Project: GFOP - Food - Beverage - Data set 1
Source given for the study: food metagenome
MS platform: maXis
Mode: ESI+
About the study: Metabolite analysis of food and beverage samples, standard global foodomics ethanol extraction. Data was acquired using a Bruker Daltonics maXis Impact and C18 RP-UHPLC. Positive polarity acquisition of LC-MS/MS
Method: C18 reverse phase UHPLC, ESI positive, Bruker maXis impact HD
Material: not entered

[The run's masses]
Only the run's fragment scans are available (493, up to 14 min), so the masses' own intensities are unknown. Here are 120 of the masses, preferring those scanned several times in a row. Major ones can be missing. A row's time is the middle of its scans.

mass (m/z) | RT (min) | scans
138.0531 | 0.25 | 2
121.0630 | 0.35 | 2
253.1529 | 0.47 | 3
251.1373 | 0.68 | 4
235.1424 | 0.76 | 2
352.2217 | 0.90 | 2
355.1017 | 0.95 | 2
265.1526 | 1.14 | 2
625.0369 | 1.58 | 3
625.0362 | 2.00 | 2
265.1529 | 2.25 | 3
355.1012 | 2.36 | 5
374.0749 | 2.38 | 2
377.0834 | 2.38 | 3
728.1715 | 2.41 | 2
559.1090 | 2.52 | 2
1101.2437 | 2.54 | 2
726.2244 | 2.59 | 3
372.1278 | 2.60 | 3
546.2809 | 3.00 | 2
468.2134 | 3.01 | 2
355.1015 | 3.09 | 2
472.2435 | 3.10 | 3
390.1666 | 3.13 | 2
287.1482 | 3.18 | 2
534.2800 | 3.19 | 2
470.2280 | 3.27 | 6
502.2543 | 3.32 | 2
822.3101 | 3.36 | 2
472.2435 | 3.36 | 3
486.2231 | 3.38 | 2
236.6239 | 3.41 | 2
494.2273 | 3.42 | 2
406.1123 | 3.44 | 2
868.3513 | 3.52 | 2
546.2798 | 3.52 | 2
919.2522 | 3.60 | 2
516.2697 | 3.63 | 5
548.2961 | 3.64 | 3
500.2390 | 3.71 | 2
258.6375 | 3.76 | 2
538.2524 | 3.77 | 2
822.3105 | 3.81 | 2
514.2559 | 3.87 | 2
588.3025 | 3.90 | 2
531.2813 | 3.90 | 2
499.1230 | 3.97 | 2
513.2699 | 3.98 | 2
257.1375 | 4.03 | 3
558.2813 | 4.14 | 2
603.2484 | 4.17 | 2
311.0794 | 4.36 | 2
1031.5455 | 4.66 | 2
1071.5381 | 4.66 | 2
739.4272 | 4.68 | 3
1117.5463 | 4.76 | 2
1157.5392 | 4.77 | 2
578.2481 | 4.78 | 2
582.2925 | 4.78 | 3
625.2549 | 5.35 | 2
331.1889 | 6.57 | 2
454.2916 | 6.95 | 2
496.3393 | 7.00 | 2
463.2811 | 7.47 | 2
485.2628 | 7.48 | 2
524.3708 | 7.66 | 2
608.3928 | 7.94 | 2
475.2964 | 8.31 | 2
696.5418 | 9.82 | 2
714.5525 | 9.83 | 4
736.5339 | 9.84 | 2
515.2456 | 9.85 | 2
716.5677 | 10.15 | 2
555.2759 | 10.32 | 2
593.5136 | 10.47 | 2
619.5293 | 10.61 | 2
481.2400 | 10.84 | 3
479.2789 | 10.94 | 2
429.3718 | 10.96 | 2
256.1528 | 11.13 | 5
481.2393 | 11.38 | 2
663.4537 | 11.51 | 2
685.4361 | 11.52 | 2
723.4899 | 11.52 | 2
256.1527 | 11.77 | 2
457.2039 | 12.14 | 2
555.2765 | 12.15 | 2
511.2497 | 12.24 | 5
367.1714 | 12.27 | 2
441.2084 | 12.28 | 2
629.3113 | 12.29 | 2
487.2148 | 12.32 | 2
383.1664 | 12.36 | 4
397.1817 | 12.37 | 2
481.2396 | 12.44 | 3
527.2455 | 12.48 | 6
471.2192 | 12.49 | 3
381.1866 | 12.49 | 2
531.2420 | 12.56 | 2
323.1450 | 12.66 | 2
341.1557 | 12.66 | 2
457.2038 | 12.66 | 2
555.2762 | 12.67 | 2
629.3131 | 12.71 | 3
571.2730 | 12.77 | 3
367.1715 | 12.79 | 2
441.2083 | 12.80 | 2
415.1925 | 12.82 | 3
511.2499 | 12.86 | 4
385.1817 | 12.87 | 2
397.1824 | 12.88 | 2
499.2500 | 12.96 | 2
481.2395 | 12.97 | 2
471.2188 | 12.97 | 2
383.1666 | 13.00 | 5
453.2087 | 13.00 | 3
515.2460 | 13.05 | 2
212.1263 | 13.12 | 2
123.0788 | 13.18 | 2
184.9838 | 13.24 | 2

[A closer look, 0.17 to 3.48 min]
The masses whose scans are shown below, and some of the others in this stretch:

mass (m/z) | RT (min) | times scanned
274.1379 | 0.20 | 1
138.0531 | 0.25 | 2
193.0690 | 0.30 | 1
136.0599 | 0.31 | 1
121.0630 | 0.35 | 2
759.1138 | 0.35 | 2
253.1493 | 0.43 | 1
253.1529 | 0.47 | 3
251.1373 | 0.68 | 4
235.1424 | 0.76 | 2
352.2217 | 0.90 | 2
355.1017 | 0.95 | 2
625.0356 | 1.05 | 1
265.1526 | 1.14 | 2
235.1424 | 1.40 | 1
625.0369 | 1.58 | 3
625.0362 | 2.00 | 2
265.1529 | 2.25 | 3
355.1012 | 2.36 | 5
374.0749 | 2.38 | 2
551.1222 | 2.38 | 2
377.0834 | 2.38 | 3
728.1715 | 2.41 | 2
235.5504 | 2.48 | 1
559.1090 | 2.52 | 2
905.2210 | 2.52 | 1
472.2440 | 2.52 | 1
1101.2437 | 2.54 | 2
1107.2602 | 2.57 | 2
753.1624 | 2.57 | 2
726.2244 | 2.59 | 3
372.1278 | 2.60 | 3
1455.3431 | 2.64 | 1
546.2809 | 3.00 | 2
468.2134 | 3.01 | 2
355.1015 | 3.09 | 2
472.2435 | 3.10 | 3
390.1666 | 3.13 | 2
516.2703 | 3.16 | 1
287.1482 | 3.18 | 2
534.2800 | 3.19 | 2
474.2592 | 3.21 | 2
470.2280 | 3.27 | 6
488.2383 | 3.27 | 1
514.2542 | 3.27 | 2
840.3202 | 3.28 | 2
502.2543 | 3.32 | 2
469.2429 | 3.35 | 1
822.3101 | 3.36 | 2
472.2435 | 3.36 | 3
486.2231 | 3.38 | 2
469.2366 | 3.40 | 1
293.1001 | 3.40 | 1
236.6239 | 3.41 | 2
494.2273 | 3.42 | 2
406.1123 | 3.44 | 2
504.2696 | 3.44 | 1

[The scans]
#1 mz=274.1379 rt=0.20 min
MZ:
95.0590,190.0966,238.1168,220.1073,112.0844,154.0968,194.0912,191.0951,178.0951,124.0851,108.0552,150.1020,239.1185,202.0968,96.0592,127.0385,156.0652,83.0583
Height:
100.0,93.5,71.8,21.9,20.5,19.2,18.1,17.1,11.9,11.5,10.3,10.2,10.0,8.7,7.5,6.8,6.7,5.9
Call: C11H20N3O5+; most likely C11H19N3O5 as [M+H]+. No structure assigned. Estimated probability 0.96.
Structure candidates for C11H19N3O5 [M+H]+, most likely first: O=CC(NCCc1c[nH]cn1)C(O)C(O)C(O)CO (in silico), p=0.08; O=C(CNCCc1cnc[nH]1)C(O)C(O)C(O)CO (in silico), p=0.05; not listed, p=0.87
Peaks: 238.1168: C11H16N3O3+ loss of 2 H2O; 220.1073: C11H14N3O2+ loss of 3 H2O; 202.0968: C11H12N3O+; 194.0912: C9H12N3O2+; 190.0966: C10H12N3O+; 178.0951: C9H12N3O+; 156.0652: C7H10NO3+; 154.0968: C7H12N3O+; 150.1020: C8H12N3+; 127.0385: C6H7O3+; 124.0851: C6H10N3+; 112.0844: C5H10N3+; 108.0552: C5H6N3+; 95.0590: C5H7N2+; 83.0583: C4H7N2+

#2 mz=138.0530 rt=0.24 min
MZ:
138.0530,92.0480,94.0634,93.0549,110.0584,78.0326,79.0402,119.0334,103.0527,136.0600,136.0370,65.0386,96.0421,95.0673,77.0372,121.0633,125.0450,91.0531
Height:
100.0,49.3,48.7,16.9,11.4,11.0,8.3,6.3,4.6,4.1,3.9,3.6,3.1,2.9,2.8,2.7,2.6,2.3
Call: Composition C7H8NO2+; not identified further. Estimated probability 1.00. Likely class: Pyridines and derivatives.
Peaks: 138.0530: C7H8NO2+ precursor; 110.0584: C6H8NO+ loss of CO; 96.0421: C5H6NO+ loss of C2H2O; 94.0634: C6H8N+ loss of CO2; 92.0480: C6H6N+ loss of CH2O2; 78.0326: C5H4N+ loss of C2H4O2; 77.0372: C6H5+ loss of CH3NO2; 65.0386: C5H5+ loss of C2H3NO2

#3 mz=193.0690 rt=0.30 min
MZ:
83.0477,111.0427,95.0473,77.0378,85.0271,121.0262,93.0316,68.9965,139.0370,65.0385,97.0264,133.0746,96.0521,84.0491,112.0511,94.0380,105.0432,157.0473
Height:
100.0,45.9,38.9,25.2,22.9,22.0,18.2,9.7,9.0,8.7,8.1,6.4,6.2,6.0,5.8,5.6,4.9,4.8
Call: C7H13O6+; most likely C7H12O6 as [M+H]+. No structure assigned. Estimated probability 0.96.
Peaks: 157.0473: C7H9O4+ loss of 2 H2O; 139.0370: C7H7O3+ loss of 3 H2O; 121.0262: C7H5O2+; 111.0427: C6H7O2+; 97.0264: C5H5O2+; 95.0473: C6H7O+; 93.0316: C6H5O+; 85.0271: C4H5O2+; 83.0477: C5H7O+; 77.0378: C6H5+; 68.9965: C3HO2+; 65.0385: C5H5+

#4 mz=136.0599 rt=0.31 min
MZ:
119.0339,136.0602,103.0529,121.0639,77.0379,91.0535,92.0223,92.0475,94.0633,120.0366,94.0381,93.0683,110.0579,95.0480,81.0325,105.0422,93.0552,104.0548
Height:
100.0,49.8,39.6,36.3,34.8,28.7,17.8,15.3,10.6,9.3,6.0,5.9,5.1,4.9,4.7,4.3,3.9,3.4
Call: Composition C5H6N5+; not identified further.

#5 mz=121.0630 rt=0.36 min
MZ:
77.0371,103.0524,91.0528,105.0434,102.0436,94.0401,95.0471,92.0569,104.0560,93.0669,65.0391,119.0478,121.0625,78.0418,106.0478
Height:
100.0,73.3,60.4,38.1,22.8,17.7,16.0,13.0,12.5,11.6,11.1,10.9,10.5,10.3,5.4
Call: Composition C8H9O+; not identified further. Estimated probability 1.00.
Peaks: 121.0625: C8H9O+ precursor; 103.0524: C8H7+ loss of H2O; 95.0471: C6H7O+ loss of C2H2; 91.0528: C7H7+ loss of CH2O; 77.0371: C6H5+ loss of C2H4O; 65.0391: C5H5+ loss of C3H4O

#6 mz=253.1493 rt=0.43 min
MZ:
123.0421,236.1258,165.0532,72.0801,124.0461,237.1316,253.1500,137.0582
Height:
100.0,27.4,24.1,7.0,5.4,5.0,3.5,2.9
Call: Best ion formula, uncertain: C11H22N2NaO3+. Another ion of the same compound would help confirm this. Estimated probability 0.70.
Peaks: 253.1500: C11H22N2NaO3+ precursor; 236.1258: C11H19NNaO3+ loss of NH3; 72.0801: C4H10N+

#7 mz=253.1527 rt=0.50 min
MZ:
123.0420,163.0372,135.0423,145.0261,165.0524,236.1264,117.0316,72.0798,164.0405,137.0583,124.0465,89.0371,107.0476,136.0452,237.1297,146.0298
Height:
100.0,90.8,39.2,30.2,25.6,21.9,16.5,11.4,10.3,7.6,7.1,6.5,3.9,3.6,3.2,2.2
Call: Likely N-(4-aminobutyl)-3-(3,4-dihydroxyphenyl)propanimidic acid, NCCCCNC(=O)CCc1ccc(O)c(O)c1 (C13H20N2O3, [M+H]+). Estimated probability 0.72. Likely class: Phenols.
Structure candidates for C13H20N2O3 [M+H]+, most likely first: N-(4-aminobutyl)-3-(3,4-dihydroxyphenyl)propanimidic acid, NCCCCNC(=O)CCc1ccc(O)c(O)c1, p=0.72; not listed, p=0.28
Peaks: 236.1264: C13H18NO3+ loss of NH3; 165.0524: C9H9O3+ (*C(=O)CCc1ccc(O)c(O)c1); 137.0583: C8H9O2+ (*CCc1ccc(O)c(O)c1); 135.0423: C8H7O2+; 117.0316: C8H5O+; 89.0371: C7H5+; 72.0798: C4H10N+ (*CCCCN)

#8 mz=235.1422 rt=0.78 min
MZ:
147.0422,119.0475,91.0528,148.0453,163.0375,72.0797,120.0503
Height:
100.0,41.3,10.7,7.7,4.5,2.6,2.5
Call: [M+H]+ of C13H18N2O2; best candidate, uncertain: Coumaroyl putrescin, NCCCCNC(=O)C=Cc1ccc(O)cc1. Estimated probability 0.58. Likely class: Cinnamic acids and derivatives.
Structure candidates for C13H18N2O2 [M+H]+, most likely first: Coumaroyl putrescin, NCCCCNC(=O)C=Cc1ccc(O)cc1, p=0.58; not listed, p=0.42
Peaks: 147.0422: C9H7O2+ loss of C4H12N2; 119.0475: C8H7O+; 91.0528: C7H7+

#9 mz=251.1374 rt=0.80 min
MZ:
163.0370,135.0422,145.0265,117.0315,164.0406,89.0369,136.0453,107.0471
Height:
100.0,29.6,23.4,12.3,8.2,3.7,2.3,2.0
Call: Likely Caffeoyl putrescin, NCCCCNC(=O)C=Cc1ccc(O)c(O)c1 (C13H18N2O3, [M+H]+). Estimated probability 0.88. Likely class: Cinnamic acids and derivatives.
Structure candidates for C13H18N2O3 [M+H]+, most likely first: Caffeoyl putrescin, NCCCCNC(=O)C=Cc1ccc(O)c(O)c1, p=0.88; not listed, p=0.12
Peaks: 163.0370: C9H7O3+ caffeoyl acylium; 135.0422: C8H7O2+ (*C=Cc1ccc(O)c(O)c1); 117.0315: C8H5O+

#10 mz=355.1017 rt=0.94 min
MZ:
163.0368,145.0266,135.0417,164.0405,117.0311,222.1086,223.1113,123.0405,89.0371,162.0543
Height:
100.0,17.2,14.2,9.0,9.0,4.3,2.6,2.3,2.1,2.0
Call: Likely Chlorogenic Acid, O=C(C=Cc1ccc(O)c(O)c1)OC1CC(O)(C(=O)O)CC(O)C1O (C16H18O9, [M+H]+). Estimated probability 0.86. Likely class: Cinnamic acids and derivatives.
Structure candidates for C16H18O9 [M+H]+, most likely first: Chlorogenic Acid, O=C(C=Cc1ccc(O)c(O)c1)OC1CC(O)(C(=O)O)CC(O)C1O, p=0.86; Cryptochlorogenic acid, O=C(C=Cc1ccc(O)c(O)c1)OC1C(O)CC(O)(C(=O)O)CC1O, p=0.04; not listed, p=0.10
Peaks: 163.0368: C9H7O3+ caffeoyl acylium; 145.0266: C9H5O2+; 135.0417: C8H7O2+ (*C=Cc1ccc(O)c(O)c1); 117.0311: C8H5O+

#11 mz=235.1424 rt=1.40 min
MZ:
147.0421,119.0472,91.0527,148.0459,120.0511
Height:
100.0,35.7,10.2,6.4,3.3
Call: [M+H]+ of C13H18N2O2; best candidate, uncertain: Coumaroyl putrescin, NCCCCNC(=O)C=Cc1ccc(O)cc1. Estimated probability 0.58. Likely class: Cinnamic acids and derivatives.
Structure candidates for C13H18N2O2 [M+H]+, most likely first: Coumaroyl putrescin, NCCCCNC(=O)C=Cc1ccc(O)cc1, p=0.58; not listed, p=0.42
Peaks: 147.0421: C9H7O2+ loss of C4H12N2; 119.0472: C8H7O+; 91.0527: C7H7+

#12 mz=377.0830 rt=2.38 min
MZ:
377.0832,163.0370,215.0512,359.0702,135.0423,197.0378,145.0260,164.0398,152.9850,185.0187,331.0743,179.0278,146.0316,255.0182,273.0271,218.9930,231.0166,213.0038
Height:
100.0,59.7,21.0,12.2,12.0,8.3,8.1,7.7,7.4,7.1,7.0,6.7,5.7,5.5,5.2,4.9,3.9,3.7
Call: C16H18NaO9+; most likely C16H18O9 as [M+Na]+. No structure assigned. Estimated probability 0.92. Likely class: Cinnamic acids and derivatives. Another ion of the same compound would help confirm this.
Peaks: 377.0832: C16H18NaO9+ precursor; 359.0702: C16H16NaO8+ loss of H2O; 331.0743: C15H16NaO7+ loss of CH2O2; 185.0187: C9H6NaO3+; 179.0278: C7H8NaO4+; 163.0370: C9H7O3+; 135.0423: C8H7O2+

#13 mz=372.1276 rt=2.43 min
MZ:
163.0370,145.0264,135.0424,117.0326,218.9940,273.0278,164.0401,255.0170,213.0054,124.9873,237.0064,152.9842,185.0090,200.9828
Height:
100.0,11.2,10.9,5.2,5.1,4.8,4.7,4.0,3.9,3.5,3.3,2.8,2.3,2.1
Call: C16H22NO9+; most likely C16H18O9 as [M+NH4]+. No structure assigned. Estimated probability 0.97. Likely class: Cinnamic acids and derivatives.
Peaks: 163.0370: C9H7O3+; 145.0264: C9H5O2+; 135.0424: C8H7O2+; 117.0326: C8H5O+

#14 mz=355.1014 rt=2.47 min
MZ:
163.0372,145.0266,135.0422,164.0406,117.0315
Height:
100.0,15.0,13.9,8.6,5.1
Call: Comes out with scan 12, and the two masses fit one molecule, C16H18O9, as [M+Na]+ there and [M+H]+ here. Likely Chlorogenic Acid, O=C(C=Cc1ccc(O)c(O)c1)OC1CC(O)(C(=O)O)CC(O)C1O (C16H18O9, [M+H]+). Estimated probability 0.87. Likely class: Cinnamic acids and derivatives.
Structure candidates for C16H18O9 [M+H]+, most likely first: Chlorogenic Acid, O=C(C=Cc1ccc(O)c(O)c1)OC1CC(O)(C(=O)O)CC(O)C1O, p=0.87; Cryptochlorogenic acid, O=C(C=Cc1ccc(O)c(O)c1)OC1C(O)CC(O)(C(=O)O)CC1O, p=0.04; not listed, p=0.09
Peaks: 163.0372: C9H7O3+ caffeoyl acylium; 145.0266: C9H5O2+; 135.0422: C8H7O2+ (*C=Cc1ccc(O)c(O)c1); 117.0315: C8H5O+

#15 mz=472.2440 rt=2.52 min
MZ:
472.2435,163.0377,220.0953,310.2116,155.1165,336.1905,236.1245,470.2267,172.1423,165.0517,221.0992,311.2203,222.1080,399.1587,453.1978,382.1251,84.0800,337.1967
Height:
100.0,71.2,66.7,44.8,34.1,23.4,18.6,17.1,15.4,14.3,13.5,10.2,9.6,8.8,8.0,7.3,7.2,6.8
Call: C25H34N3O6+; most likely C25H33N3O6 as [M+H]+. No structure assigned. Estimated probability 0.98. Likely class: Phenols.
Structure candidates for C25H33N3O6 [M+H]+, most likely first: O=C(C=Cc1ccc(O)c(O)c1)NCCCNCCCCNC(=O)CCc1ccc(O)c(O)c1, p=0.44; not listed, p=0.56
Peaks: 472.2435: C25H34N3O6+ precursor; 220.0953: C12H14NO3+; 172.1423: C8H18N3O+; 163.0377: C9H7O3+; 155.1165: C8H15N2O+; 84.0800: C5H10N+

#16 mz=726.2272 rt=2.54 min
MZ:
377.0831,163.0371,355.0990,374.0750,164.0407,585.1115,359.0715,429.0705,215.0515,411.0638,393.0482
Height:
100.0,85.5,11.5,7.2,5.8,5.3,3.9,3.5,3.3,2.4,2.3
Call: Comes out with scan 13, and the two masses fit one molecule, C16H18O9, as [M+NH4]+ there and [2M+NH4]+ here. [2M+NH4]+ of C16H18O9; best candidate, uncertain: Chlorogenic Acid, O=C(C=Cc1ccc(O)c(O)c1)OC1CC(O)(C(=O)O)CC(O)C1O. Another ion of the same compound would help confirm this. Estimated probability 0.65.
Peaks: 377.0831: C18H17O9+; 355.0990: C16H19O9+; 163.0371: C9H7O3+

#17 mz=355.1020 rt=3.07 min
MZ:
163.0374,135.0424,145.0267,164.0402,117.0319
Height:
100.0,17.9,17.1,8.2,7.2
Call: Likely Chlorogenic Acid, O=C(C=Cc1ccc(O)c(O)c1)OC1CC(O)(C(=O)O)CC(O)C1O (C16H18O9, [M+H]+). Estimated probability 0.87. Likely class: Cinnamic acids and derivatives.
Structure candidates for C16H18O9 [M+H]+, most likely first: Chlorogenic Acid, O=C(C=Cc1ccc(O)c(O)c1)OC1CC(O)(C(=O)O)CC(O)C1O, p=0.87; Cryptochlorogenic acid, O=C(C=Cc1ccc(O)c(O)c1)OC1C(O)CC(O)(C(=O)O)CC1O, p=0.04; not listed, p=0.09
Peaks: 163.0374: C9H7O3+ caffeoyl acylium; 145.0267: C9H5O2+; 135.0424: C8H7O2+ (*C=Cc1ccc(O)c(O)c1); 117.0319: C8H5O+

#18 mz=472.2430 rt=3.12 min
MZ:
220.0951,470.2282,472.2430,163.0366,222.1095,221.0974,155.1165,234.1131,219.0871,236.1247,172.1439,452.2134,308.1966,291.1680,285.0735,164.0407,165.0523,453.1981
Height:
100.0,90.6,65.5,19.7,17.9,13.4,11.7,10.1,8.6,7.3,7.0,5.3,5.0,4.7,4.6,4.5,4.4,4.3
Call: C25H34N3O6+; most likely C25H33N3O6 as [M+H]+. No structure assigned. Estimated probability 0.94.
Structure candidates for C25H33N3O6 [M+H]+, most likely first: O=C(C=Cc1ccc(O)c(O)c1)NCCCNCCCCNC(=O)CCc1ccc(O)c(O)c1, p=0.42; O=C1CCc2cc(O)c(O)cc2C(c2ccc(O)c(O)c2)CC(=O)NCCCCNCCCN1, p=0.07; not listed, p=0.51
Peaks: 472.2430: C25H34N3O6+ precursor; 285.0735: C16H13O5+; 236.1247: C13H18NO3+; 222.1095: C12H16NO3+; 220.0951: C12H14NO3+; 172.1439: C8H18N3O+; 165.0523: C9H9O3+; 163.0366: C9H7O3+; 155.1165: C8H15N2O+

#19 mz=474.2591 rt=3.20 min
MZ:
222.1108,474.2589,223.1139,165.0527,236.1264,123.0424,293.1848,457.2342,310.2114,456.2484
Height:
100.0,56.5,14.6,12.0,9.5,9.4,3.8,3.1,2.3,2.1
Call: Likely Di-dihydrocaffeoyl spermidine, O=C(CCc1ccc(O)c(O)c1)NCCCCNCCCNC(=O)CCc1ccc(O)c(O)c1 (C25H35N3O6, [M+H]+). Estimated probability 0.81. Likely class: Phenols.
Structure candidates for C25H35N3O6 [M+H]+, most likely first: Di-dihydrocaffeoyl spermidine, O=C(CCc1ccc(O)c(O)c1)NCCCCNCCCNC(=O)CCc1ccc(O)c(O)c1, p=0.81; NCCCCN(CCCNC(=O)CCc1ccc(O)c(O)c1)C(=O)CCc1ccc(O)c(O)c1, p=0.06; NCCCNCCCCN(C(=O)CCc1ccc(O)c(O)c1)C(=O)CCc1ccc(O)c(O)c1, p=0.03; NCCCN(CCCCNC(=O)CCc1ccc(O)c(O)c1)C(=O)CCc1ccc(O)c(O)c1, p=0.03; not listed, p=0.07
Peaks: 474.2589: C25H36N3O6+ precursor; 236.1264: C13H18NO3+ (*CCCCNC(=O)CCc1ccc(O)c(O)c1); 222.1108: C12H16NO3+ (*CCCNC(=O)CCc1ccc(O)c(O)c1); 165.0527: C9H9O3+ (*C(=O)CCc1ccc(O)c(O)c1)

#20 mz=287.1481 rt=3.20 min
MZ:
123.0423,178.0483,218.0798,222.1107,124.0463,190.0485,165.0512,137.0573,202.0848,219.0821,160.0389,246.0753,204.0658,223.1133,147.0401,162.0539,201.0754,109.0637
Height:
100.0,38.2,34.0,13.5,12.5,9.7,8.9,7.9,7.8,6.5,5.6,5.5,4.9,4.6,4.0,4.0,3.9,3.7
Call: [M+H]+ of C14H22O6; best candidate, uncertain: COc1cc(CCCO)cc(OC)c1OC(CO)CO. This scan alone may not settle the call. Estimated probability 0.57.
Structure candidates for C14H22O6 [M+H]+, most likely first: COc1cc(CCCO)cc(OC)c1OC(CO)CO, p=0.57; not listed, p=0.43
Peaks: 137.0573: C8H9O2+

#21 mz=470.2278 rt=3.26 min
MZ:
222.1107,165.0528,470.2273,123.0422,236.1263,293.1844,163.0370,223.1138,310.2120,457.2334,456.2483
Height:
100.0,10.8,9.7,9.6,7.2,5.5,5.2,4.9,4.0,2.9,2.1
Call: C25H32N3O6+; most likely C25H31N3O6 as [M+H]+. No structure assigned. This scan alone may not settle the call. Estimated probability 0.88.
Peaks: 470.2273: C25H32N3O6+ precursor; 236.1263: C13H18NO3+; 222.1107: C12H16NO3+; 165.0528: C9H9O3+; 163.0370: C9H7O3+

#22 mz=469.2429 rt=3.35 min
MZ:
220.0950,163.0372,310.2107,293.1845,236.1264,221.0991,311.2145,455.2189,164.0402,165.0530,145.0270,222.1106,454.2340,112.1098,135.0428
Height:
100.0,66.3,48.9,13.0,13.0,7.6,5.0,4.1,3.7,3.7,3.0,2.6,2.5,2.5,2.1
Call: Best ion formula, uncertain: C25H33N4O5+. Estimated probability 0.66.
Peaks: 455.2189: C24H31N4O5+ loss of CH2; 236.1264: C13H18NO3+; 220.0950: C12H14NO3+; 163.0372: C9H7O3+

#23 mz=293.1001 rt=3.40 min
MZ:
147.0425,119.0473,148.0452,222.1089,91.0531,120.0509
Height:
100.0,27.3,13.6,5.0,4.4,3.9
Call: Composition C15H17O6+; not identified further. Estimated probability 0.99. Likely class: Cinnamic acids and derivatives.
Peaks: 147.0425: C9H7O2+; 119.0473: C8H7O+; 91.0531: C7H7+

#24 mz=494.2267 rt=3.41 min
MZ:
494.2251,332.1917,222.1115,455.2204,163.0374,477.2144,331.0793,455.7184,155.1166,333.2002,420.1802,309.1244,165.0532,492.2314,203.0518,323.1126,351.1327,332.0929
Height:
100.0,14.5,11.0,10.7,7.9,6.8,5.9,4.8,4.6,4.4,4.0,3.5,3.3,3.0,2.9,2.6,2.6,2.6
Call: [M+Na]+ of C25H33N3O6; best candidate, uncertain: O=C(C=Cc1ccc(O)c(O)c1)NCCCCNCCCNC(=O)CCc1ccc(O)c(O)c1. Estimated probability 0.55. Likely class: Phenols. Another ion of the same compound would help confirm this.
Peaks: 494.2251: C25H33N3NaO6+ precursor; 323.1126: C22H15N2O+; 222.1115: C12H16NO3+; 165.0532: C9H9O3+; 163.0374: C9H7O3+; 155.1166: C8H15N2O+

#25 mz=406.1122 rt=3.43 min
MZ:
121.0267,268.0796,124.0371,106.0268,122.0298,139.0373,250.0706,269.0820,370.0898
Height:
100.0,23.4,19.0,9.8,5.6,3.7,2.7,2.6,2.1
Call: C19H20NO9+; most likely C19H19NO9 as [M+H]+. No structure assigned. Estimated probability 0.98.
Structure candidates for C19H19NO9 [M+H]+, most likely first: O=C(OCC1OC(OC(=O)c2ccc(O)cc2)C(O)C(O)C1O)c1cccnc1 (in silico), p=0.16; O=C(OCC1OC(OC(=O)c2cccnc2)C(O)C(O)C1O)c1ccc(O)cc1 (in silico), p=0.03; not listed, p=0.81
Peaks: 268.0796: C12H14NO6+; 124.0371: C6H6NO2+; 121.0267: C7H5O2+; 106.0268: C6H4NO+

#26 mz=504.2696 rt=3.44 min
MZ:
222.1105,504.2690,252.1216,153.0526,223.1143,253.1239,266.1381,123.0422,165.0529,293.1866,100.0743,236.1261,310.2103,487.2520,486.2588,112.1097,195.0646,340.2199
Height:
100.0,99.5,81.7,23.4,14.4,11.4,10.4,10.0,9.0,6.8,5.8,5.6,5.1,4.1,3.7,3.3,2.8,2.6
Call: C26H38N3O7+; most likely C26H37N3O7 as [M+H]+. No structure assigned. Estimated probability 0.99. Likely class: Phenols.
Structure candidates for C26H37N3O7 [M+H]+, most likely first: COc1cc(CCC(=O)NCCCCNCCCNC(=O)CCc2ccc(O)c(O)c2)cc(O)c1O (in silico), p=0.07; COc1c(O)ccc(CCC(=O)NCCCCNCCCNC(=O)CCc2ccc(O)c(O)c2)c1O (in silico), p=0.03; COc1cc(O)c(CCC(=O)NCCCCNCCCNC(=O)CCc2ccc(O)c(O)c2)cc1O (in silico), p=0.03; not listed, p=0.87
Peaks: 504.2690: C26H38N3O7+ precursor; 293.1866: C21H25O+; 266.1381: C14H20NO4+; 252.1216: C13H18NO4+; 236.1261: C13H18NO3+; 222.1105: C12H16NO3+; 165.0529: C9H9O3+; 153.0526: C8H9O3+; 100.0743: C5H10NO+

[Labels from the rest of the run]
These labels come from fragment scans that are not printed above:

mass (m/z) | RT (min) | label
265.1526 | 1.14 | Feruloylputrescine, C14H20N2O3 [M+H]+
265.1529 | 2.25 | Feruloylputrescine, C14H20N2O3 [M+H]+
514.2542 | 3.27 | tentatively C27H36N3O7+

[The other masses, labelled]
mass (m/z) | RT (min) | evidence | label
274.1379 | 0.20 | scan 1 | probably C11H19N3O5 [M+H]+
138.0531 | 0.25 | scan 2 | C7H8NO2+
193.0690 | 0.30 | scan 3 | probably C7H12O6 [M+H]+
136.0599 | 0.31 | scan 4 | probably C5H6N5+
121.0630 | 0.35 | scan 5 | C8H9O+
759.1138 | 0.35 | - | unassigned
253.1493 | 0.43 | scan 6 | tentatively C11H22N2NaO3+
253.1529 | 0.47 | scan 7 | likely N-(4-aminobutyl)-3-(3,4-dihydroxyphenyl)propanimidic acid, C13H20N2O3 [M+H]+
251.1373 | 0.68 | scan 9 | likely Caffeoyl putrescin, C13H18N2O3 [M+H]+
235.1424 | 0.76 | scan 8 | tentatively Coumaroyl putrescin, C13H18N2O2 [M+H]+
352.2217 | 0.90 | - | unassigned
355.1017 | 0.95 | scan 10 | likely Chlorogenic Acid, C16H18O9 [M+H]+
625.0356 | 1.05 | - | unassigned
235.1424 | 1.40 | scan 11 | tentatively Coumaroyl putrescin, C13H18N2O2 [M+H]+
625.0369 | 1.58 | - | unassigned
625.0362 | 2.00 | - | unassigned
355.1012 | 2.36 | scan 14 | likely Chlorogenic Acid, C16H18O9 [M+H]+
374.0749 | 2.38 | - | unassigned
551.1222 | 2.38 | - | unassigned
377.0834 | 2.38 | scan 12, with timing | probably [M+Na]+ of the molecule that gives 355.1012 (likely Chlorogenic Acid)
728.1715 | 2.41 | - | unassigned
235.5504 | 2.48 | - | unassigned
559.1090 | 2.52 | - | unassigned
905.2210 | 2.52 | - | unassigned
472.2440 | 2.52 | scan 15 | probably C25H33N3O6 [M+H]+
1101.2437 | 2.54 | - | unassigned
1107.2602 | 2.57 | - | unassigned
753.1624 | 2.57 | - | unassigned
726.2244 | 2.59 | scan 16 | tentatively Chlorogenic Acid, C16H18O9 [2M+NH4]+
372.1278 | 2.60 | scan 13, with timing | probably [M+NH4]+ of the molecule that gives 726.2244 (tentatively Chlorogenic Acid)
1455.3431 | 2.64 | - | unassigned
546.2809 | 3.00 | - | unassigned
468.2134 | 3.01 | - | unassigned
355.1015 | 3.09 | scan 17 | likely Chlorogenic Acid, C16H18O9 [M+H]+
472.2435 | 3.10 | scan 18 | probably C25H33N3O6 [M+H]+
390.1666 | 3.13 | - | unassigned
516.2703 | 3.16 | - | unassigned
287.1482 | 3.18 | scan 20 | tentatively COc1cc(CCCO)cc(OC)c1OC(CO)CO, C14H22O6 [M+H]+
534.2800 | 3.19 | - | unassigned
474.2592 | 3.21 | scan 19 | likely Di-dihydrocaffeoyl spermidine, C25H35N3O6 [M+H]+
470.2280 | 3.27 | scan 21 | probably C25H31N3O6 [M+H]+
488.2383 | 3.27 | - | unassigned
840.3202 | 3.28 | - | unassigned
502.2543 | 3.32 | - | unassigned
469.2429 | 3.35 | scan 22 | tentatively C25H33N4O5+
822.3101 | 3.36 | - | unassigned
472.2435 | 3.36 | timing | probably [M+H]+ of the molecule that gives 494.2273 (C25H33N3O6)
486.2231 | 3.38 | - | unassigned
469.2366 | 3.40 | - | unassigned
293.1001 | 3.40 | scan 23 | C15H17O6+
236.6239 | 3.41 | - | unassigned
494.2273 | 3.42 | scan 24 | tentatively O=C(C=Cc1ccc(O)c(O)c1)NCCCCNCCCNC(=O)CCc1ccc(O)c(O)c1, C25H33N3O6 [M+Na]+
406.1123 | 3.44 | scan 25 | probably C19H19NO9 [M+H]+
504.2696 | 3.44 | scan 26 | probably C26H37N3O7 [M+H]+

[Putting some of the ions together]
- At 2.36 min, 2 masses probably come from one molecule, likely Chlorogenic Acid (C16H18O9): 355.1012 [M+H]+ and 377.0834 [M+Na]+.
- At 2.59 min, 2 masses probably come from one molecule, tentatively Chlorogenic Acid (C16H18O9): 726.2244 [2M+NH4]+ and 372.1278 [M+NH4]+.
- At 3.42 min, 2 masses probably come from one molecule, tentatively O=C(C=Cc1ccc(O)c(O)c1)NCCCCNCCCNC(=O)CCc1ccc(O)c(O)c1 (C25H33N3O6): 494.2273 [M+Na]+ and 472.2435 [M+H]+.